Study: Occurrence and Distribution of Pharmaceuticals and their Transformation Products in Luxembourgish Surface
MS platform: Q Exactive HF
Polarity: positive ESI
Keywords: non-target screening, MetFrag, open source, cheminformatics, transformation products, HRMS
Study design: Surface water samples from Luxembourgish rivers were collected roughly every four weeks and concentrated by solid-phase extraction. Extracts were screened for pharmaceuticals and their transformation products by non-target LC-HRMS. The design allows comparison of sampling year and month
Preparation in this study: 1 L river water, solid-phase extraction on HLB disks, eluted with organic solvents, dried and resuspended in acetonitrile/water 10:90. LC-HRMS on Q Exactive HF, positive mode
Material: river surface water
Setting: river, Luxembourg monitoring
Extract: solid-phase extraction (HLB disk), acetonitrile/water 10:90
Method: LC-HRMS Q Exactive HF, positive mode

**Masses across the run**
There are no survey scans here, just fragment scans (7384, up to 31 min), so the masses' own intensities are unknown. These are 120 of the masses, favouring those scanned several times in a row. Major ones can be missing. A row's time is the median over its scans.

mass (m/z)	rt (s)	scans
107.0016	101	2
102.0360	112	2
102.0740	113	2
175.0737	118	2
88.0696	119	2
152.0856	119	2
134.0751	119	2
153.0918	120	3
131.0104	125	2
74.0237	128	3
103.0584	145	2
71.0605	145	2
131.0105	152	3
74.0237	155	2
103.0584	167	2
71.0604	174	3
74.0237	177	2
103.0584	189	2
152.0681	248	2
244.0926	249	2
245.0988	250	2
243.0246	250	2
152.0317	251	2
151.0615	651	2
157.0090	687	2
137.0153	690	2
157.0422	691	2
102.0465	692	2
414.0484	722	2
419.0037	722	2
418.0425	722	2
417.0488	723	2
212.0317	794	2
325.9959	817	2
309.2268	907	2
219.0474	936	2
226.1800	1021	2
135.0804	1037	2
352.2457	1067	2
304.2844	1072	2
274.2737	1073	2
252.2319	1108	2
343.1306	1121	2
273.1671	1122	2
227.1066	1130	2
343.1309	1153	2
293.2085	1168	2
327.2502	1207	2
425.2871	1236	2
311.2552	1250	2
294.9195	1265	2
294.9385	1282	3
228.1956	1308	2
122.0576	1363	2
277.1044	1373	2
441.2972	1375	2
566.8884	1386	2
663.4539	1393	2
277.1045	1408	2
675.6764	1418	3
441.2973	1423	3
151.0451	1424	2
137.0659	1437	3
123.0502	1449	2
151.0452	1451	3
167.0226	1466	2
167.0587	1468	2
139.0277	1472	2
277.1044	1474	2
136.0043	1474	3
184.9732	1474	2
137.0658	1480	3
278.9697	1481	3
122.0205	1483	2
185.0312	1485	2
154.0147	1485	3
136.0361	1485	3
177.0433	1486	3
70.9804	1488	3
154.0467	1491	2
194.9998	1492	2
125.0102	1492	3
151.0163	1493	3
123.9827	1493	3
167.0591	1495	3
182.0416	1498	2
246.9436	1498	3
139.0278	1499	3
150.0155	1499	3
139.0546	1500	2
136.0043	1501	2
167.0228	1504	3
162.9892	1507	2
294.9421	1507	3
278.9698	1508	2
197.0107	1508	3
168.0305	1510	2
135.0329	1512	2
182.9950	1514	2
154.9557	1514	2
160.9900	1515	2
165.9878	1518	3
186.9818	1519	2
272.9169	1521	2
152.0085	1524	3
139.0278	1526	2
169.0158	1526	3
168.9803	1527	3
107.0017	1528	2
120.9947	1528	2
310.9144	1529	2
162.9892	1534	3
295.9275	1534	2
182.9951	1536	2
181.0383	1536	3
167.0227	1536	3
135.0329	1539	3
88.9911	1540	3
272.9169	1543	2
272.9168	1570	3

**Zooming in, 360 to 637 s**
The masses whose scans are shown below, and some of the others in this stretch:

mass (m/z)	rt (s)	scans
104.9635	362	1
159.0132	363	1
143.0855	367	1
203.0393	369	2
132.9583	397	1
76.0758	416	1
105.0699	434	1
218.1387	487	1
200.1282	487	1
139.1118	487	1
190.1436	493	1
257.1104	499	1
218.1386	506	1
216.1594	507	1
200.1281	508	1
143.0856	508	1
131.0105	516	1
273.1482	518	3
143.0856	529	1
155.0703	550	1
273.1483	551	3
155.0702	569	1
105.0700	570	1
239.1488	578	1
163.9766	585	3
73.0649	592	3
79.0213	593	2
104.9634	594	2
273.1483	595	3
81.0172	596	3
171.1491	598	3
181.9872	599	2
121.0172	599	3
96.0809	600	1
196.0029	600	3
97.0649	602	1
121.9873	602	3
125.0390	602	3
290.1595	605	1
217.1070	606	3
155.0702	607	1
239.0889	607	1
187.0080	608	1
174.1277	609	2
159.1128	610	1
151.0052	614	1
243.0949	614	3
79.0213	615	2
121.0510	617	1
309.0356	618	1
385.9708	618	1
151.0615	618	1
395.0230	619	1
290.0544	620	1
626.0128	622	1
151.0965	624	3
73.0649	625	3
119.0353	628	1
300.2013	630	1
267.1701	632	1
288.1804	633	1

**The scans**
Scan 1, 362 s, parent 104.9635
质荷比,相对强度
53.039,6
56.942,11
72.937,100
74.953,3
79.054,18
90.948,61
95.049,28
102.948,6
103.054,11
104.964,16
Reads as iron adduct ion (FeCH5O2+). Estimated probability 0.97.

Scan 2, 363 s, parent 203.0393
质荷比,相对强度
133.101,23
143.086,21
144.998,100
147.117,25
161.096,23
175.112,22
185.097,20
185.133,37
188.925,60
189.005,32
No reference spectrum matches. No confident formula.

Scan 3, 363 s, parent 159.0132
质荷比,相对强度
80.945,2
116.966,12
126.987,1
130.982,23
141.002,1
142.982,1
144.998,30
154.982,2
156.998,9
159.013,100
Likely inorganic or metal-containing ion. This scan alone may not settle the call. Estimated probability 0.78.

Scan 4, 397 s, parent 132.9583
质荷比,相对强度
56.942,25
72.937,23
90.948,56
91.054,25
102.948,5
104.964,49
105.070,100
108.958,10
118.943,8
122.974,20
Likely inorganic or metal-containing ion. Estimated probability 0.80.

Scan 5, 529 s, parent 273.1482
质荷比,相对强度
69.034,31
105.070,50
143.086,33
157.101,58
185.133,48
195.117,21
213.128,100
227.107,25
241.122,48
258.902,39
Tentative composition C17H21O3+. Estimated probability 0.80.
Peak formulas, by exact mass:
69.034: C4H5O+
105.070: C8H9+ (loss of C9H12O3)
143.086: C11H11+ (loss of C6H10O3)
157.101: C12H13+ (loss of C5H8O3)
185.133: C14H17+ (loss of C3H4O3)
195.117: C15H15+ (loss of C2H6O3)
213.128: C15H17O+ (loss of C2H4O2)
227.107: C15H15O2+ (loss of C2H6O)
241.122: C16H17O2+ (loss of CH4O)

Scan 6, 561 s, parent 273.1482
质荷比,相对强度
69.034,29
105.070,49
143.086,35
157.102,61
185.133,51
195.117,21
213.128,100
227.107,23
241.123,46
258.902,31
Tentative composition C17H21O3+. Estimated probability 0.80.
Peak formulas, by exact mass:
69.034: C4H5O+
105.070: C8H9+ (loss of C9H12O3)
143.086: C11H11+ (loss of C6H10O3)
157.102: C12H13+ (loss of C5H8O3)
185.133: C14H17+ (loss of C3H4O3)
195.117: C15H15+ (loss of C2H6O3)
213.128: C15H17O+ (loss of C2H4O2)
227.107: C15H15O2+ (loss of C2H6O)
241.123: C16H17O2+ (loss of CH4O)

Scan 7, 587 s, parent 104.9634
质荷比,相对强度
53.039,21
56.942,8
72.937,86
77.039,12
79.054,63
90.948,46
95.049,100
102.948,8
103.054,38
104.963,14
Reads as iron adduct ion (FeCH5O2+). Estimated probability 0.97.

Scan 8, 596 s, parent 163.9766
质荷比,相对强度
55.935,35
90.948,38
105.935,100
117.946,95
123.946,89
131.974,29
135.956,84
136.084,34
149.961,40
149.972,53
Likely inorganic or metal-containing ion. Estimated probability 0.80.

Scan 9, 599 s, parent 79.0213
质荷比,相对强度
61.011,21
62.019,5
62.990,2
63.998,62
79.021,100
[M+H]+ of C2H6OS: Dimethyl sulfoxide, C[S+](C)[O-]. Estimated probability 0.90.
Peak formulas, by exact mass:
61.011: C2H5S+ (loss of H2O)
79.021: C2H7OS+ precursor
Possible structures for C2H6OS [M+H]+ (probability):
Dimethyl sulfoxide, C[S+](C)[O-] (0.90)
none of these (0.10)

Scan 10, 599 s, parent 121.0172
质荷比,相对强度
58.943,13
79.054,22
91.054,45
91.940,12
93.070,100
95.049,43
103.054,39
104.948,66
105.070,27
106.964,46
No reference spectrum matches. No confident formula.

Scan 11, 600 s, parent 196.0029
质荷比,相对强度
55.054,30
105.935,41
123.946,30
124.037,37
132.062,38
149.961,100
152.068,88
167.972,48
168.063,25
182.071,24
Reads as iron adduct ion (FeC4H12O5+). Estimated probability 0.97.

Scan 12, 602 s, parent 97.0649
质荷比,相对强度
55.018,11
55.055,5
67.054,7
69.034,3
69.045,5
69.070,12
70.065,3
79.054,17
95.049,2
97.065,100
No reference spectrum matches. No confident formula. Neutral losses: H2O to 79.054, CO to 69.070, CH2O to 67.054, C3H6 to 55.018. Low-mass fragments fit 79.054 C6H7+, 69.070 C5H9+, 69.045 C3H5N2+, 67.054 C5H7+, 55.055 C4H7+, 55.018 C3H3O+.

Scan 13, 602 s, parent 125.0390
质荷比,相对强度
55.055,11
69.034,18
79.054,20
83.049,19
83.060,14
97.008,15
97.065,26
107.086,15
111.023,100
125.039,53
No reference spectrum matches. No confident formula. Neutral losses: C2H4 to 97.008.

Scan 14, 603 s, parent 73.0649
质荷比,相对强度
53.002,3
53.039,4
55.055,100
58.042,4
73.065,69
Likely formula C4H8O ([M+H]+, ion C4H9O+). Estimated probability 0.95. Likely class: Organooxygen compounds.
Peak formulas, by exact mass:
55.055: C4H7+ (loss of H2O)
73.065: C4H9O+ precursor
Possible structures for C4H8O [M+H]+ (probability):
Butanone, CCC(C)=O (0.47)
2-methylpropanal, CC(C)C=O (0.11)
none of these (0.42)

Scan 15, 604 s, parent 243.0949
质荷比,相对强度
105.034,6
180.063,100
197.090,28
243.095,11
Tentatively N(6)-trifluoroacetyl-lysine, NC(CCCCNC(=O)C(F)(F)F)C(=O)O (C8H13F3N2O3, [M+H]+). Estimated probability 0.64. Likely class: Carboxylic acids and derivatives.
Peak formulas, by exact mass:
180.063: C7H9F3NO+ (loss of CH5NO2)
197.090: C7H12F3N2O+ (loss of CH2O2)
243.095: C8H14F3N2O3+ precursor
Possible structures for C8H13F3N2O3 [M+H]+ (probability):
N(6)-trifluoroacetyl-lysine, NC(CCCCNC(=O)C(F)(F)F)C(=O)O (0.64)
none of these (0.36)

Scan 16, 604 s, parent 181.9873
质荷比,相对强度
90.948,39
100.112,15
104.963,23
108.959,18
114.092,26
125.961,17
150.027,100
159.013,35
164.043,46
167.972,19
Likely inorganic or metal-containing ion. Estimated probability 0.80.

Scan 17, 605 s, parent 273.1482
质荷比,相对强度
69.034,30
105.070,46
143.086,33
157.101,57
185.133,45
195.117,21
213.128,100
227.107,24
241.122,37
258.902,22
Tentative composition C17H21O3+. Estimated probability 0.80.
Peak formulas, by exact mass:
69.034: C4H5O+
105.070: C8H9+ (loss of C9H12O3)
143.086: C11H11+ (loss of C6H10O3)
157.101: C12H13+ (loss of C5H8O3)
185.133: C14H17+ (loss of C3H4O3)
195.117: C15H15+ (loss of C2H6O3)
213.128: C15H17O+ (loss of C2H4O2)
227.107: C15H15O2+ (loss of C2H6O)
241.122: C16H17O2+ (loss of CH4O)

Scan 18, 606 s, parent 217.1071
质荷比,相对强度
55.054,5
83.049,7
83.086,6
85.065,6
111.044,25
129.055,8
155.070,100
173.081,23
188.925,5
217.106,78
Tentatively Lactone G (AA-DEG), O=C1CCCCC(=O)OCCOCCO1 or a related isomer (C10H16O5, [M+H]+). Estimated probability 0.61.
Peak formulas, by exact mass:
55.054: C4H7+ (loss of C6H10O5)
83.049: C5H7O+ (loss of C5H10O4)
83.086: C6H11+ (loss of C4H6O5)
85.065: C5H9O+ (loss of C5H8O4)
111.044: C6H7O2+ (loss of C4H10O3)
129.055: C6H9O3+ (loss of C4H8O2)
155.070: C8H11O3+ (loss of C2H6O2)
173.081: C8H13O4+ (loss of C2H4O)
217.106: C10H17O5+ precursor
Possible structures for C10H16O5 [M+H]+ (probability):
Lactone G (AA-DEG), O=C1CCCCC(=O)OCCOCCO1 (0.47)
none of these (0.53)

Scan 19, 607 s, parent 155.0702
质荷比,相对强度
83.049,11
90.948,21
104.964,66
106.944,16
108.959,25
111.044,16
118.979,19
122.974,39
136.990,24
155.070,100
Tentative composition C8H11O3+. This scan alone may not settle the call. Some main peaks are unassigned, so the spectrum may be mixed.

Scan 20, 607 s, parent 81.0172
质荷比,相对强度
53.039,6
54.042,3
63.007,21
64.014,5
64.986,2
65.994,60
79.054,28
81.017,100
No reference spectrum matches. No confident formula. Neutral losses: H2O to 63.007.

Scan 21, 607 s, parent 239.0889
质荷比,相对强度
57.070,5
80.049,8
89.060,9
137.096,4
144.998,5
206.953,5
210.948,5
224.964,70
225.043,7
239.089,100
Composition C10H16NaO5+; not identified further. Another ion of the same compound would help confirm this.

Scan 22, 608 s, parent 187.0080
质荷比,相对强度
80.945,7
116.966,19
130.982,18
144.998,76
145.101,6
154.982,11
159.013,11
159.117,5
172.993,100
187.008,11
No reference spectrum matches. No confident formula. Neutral losses: CO to 159.013, CH4O to 154.982, C2H2O to 144.998.

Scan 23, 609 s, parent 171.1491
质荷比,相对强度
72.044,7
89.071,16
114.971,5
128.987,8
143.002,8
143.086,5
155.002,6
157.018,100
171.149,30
Tentative composition C9H19N2O+. Some main peaks are unassigned, so the spectrum may be mixed.

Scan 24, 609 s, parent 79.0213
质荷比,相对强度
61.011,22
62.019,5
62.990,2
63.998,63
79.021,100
[M+H]+ of C2H6OS: Dimethyl sulfoxide, C[S+](C)[O-]. Estimated probability 0.90.
Peak formulas, by exact mass:
61.011: C2H5S+ (loss of H2O)
79.021: C2H7OS+ precursor
Possible structures for C2H6OS [M+H]+ (probability):
Dimethyl sulfoxide, C[S+](C)[O-] (0.90)
none of these (0.10)

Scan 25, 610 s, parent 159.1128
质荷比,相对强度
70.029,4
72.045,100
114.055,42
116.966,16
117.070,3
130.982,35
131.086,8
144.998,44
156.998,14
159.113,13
Tentatively N,N-dimethylmorpholine-4-carboxamide, CN(C)C(=O)N1CCOCC1 (C7H14N2O2, [M+H]+). Estimated probability 0.53.
Peak formulas, by exact mass:
72.045: C3H6NO+ (loss of C4H9NO)
114.055: C5H8NO2+ (loss of C2H7N)
159.113: C7H15N2O2+ precursor
Possible structures for C7H14N2O2 [M+H]+ (probability):
N,N-dimethylmorpholine-4-carboxamide, CN(C)C(=O)N1CCOCC1 (0.53)
none of these (0.47)

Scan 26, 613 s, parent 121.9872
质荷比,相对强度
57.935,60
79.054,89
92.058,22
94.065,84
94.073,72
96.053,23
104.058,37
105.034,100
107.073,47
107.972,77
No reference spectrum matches. No confident formula.

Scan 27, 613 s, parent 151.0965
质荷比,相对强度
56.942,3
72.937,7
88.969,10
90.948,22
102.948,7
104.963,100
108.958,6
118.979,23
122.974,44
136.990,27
Likely formula C6H14O4 ([M+H]+, ion C6H15O4+). Some main peaks are unassigned, so the spectrum may be mixed.

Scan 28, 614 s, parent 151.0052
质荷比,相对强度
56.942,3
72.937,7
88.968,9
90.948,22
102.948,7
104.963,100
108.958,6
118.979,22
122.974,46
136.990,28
Likely inorganic or metal-containing ion. Estimated probability 0.80.

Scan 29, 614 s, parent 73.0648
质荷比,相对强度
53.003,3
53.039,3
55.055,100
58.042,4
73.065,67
Likely formula C4H8O ([M+H]+, ion C4H9O+). Estimated probability 0.95. Likely class: Organooxygen compounds.
Peak formulas, by exact mass:
55.055: C4H7+ (loss of H2O)
73.065: C4H9O+ precursor
Possible structures for C4H8O [M+H]+ (probability):
Butanone, CCC(C)=O (0.47)
2-methylpropanal, CC(C)C=O (0.11)
none of these (0.42)

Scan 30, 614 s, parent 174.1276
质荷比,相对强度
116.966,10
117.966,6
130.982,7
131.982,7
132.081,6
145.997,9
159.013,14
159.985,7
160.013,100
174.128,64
Tentative composition C12H16N+. Another ion of the same compound would help confirm this. Some main peaks are unassigned, so the spectrum may be mixed.

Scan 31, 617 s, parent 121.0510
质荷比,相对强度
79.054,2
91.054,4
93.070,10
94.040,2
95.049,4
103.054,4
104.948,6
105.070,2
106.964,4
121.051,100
Tentative composition C5H5N4+.

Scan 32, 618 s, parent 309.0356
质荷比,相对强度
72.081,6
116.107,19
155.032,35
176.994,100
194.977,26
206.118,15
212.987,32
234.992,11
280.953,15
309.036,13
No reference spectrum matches. No confident formula. Neutral losses: C5H8O4 to 176.994. Low-mass fragments fit 72.081 C4H10N+.

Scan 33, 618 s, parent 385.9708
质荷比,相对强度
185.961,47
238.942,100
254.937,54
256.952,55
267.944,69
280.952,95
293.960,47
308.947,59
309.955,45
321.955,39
Likely inorganic or metal-containing ion. Estimated probability 0.80.

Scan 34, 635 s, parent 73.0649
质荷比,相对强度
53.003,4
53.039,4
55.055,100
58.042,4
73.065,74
Likely formula C4H8O ([M+H]+, ion C4H9O+). Estimated probability 0.95. Likely class: Organooxygen compounds.
Peak formulas, by exact mass:
55.055: C4H7+ (loss of H2O)
73.065: C4H9O+ precursor
Possible structures for C4H8O [M+H]+ (probability):
Butanone, CCC(C)=O (0.47)
2-methylpropanal, CC(C)C=O (0.11)
none of these (0.42)

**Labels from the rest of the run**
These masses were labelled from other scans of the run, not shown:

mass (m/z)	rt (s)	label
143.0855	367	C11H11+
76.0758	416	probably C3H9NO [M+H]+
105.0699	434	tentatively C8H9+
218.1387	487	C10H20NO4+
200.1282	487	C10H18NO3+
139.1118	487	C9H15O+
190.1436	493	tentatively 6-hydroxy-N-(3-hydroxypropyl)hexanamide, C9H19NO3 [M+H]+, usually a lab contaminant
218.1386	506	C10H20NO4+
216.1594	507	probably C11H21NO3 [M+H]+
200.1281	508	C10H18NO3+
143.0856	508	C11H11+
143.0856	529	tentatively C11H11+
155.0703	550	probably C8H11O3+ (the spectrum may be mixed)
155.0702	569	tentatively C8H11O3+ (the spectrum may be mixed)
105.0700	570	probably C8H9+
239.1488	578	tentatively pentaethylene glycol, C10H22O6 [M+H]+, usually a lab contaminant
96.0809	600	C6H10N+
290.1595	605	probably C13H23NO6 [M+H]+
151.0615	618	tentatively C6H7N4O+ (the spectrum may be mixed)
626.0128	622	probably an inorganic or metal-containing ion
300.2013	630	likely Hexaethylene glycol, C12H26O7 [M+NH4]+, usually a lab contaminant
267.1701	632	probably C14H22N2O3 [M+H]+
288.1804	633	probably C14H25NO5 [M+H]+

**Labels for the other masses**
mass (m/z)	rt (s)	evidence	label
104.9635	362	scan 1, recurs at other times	probably an iron adduct ion (perhaps background, or a peak's tail)
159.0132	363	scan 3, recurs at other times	probably an inorganic or metal-containing ion (perhaps background, or a peak's tail)
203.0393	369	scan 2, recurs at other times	unknown (perhaps background, or a peak's tail)
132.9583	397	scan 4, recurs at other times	probably an inorganic or metal-containing ion (perhaps background, or a peak's tail)
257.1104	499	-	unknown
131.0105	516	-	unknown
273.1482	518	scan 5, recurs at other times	tentatively C17H21O3+ (perhaps background, or a peak's tail)
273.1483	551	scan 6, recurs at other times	tentatively C17H21O3+ (perhaps background, or a peak's tail)
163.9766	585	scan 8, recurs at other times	probably an inorganic or metal-containing ion (perhaps background, or a peak's tail)
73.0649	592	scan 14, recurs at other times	probably C4H8O [M+H]+ (perhaps background, or a peak's tail)
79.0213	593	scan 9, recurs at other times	Dimethyl sulfoxide, C2H6OS [M+H]+, usually a lab contaminant (perhaps background, or a peak's tail)
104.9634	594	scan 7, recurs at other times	probably an iron adduct ion (perhaps background, or a peak's tail)
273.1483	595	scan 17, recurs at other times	tentatively C17H21O3+ (perhaps background, or a peak's tail)
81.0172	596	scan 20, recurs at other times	unknown (perhaps background, or a peak's tail)
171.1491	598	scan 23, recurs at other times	tentatively C9H19N2O+ (the spectrum may be mixed) (perhaps background, or a peak's tail)
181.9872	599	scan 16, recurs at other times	probably an inorganic or metal-containing ion (perhaps background, or a peak's tail)
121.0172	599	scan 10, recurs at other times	unknown (perhaps background, or a peak's tail)
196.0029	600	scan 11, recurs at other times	probably an iron adduct ion (perhaps background, or a peak's tail)
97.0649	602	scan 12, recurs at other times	unknown (perhaps background, or a peak's tail)
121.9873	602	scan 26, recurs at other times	unknown (perhaps background, or a peak's tail)
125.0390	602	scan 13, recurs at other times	unknown (perhaps background, or a peak's tail)
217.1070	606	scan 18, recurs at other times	tentatively Lactone G (AA-DEG) or an isomer, C10H16O5 [M+H]+, usually a lab contaminant (perhaps background, or a peak's tail)
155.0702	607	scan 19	tentatively C8H11O3+ (the spectrum may be mixed)
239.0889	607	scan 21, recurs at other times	probably C10H16NaO5+ (perhaps background, or a peak's tail)
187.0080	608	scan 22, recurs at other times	unknown (perhaps background, or a peak's tail)
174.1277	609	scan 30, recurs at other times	tentatively C12H16N+ (the spectrum may be mixed) (perhaps background, or a peak's tail)
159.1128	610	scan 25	tentatively N,N-dimethylmorpholine-4-carboxamide, C7H14N2O2 [M+H]+
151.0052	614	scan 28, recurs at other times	probably an inorganic or metal-containing ion (perhaps background, or a peak's tail)
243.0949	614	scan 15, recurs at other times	tentatively N(6)-trifluoroacetyl-lysine, C8H13F3N2O3 [M+H]+ (perhaps background, or a peak's tail)
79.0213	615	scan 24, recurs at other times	Dimethyl sulfoxide, C2H6OS [M+H]+, usually a lab contaminant (perhaps background, or a peak's tail)
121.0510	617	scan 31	tentatively C5H5N4+
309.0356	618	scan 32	unknown
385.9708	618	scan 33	probably an inorganic or metal-containing ion
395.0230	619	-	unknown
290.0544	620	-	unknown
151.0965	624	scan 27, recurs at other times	probably C6H14O4 [M+H]+ (the spectrum may be mixed) (perhaps background, or a peak's tail)
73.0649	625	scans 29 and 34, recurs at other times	probably C4H8O [M+H]+ (perhaps background, or a peak's tail)
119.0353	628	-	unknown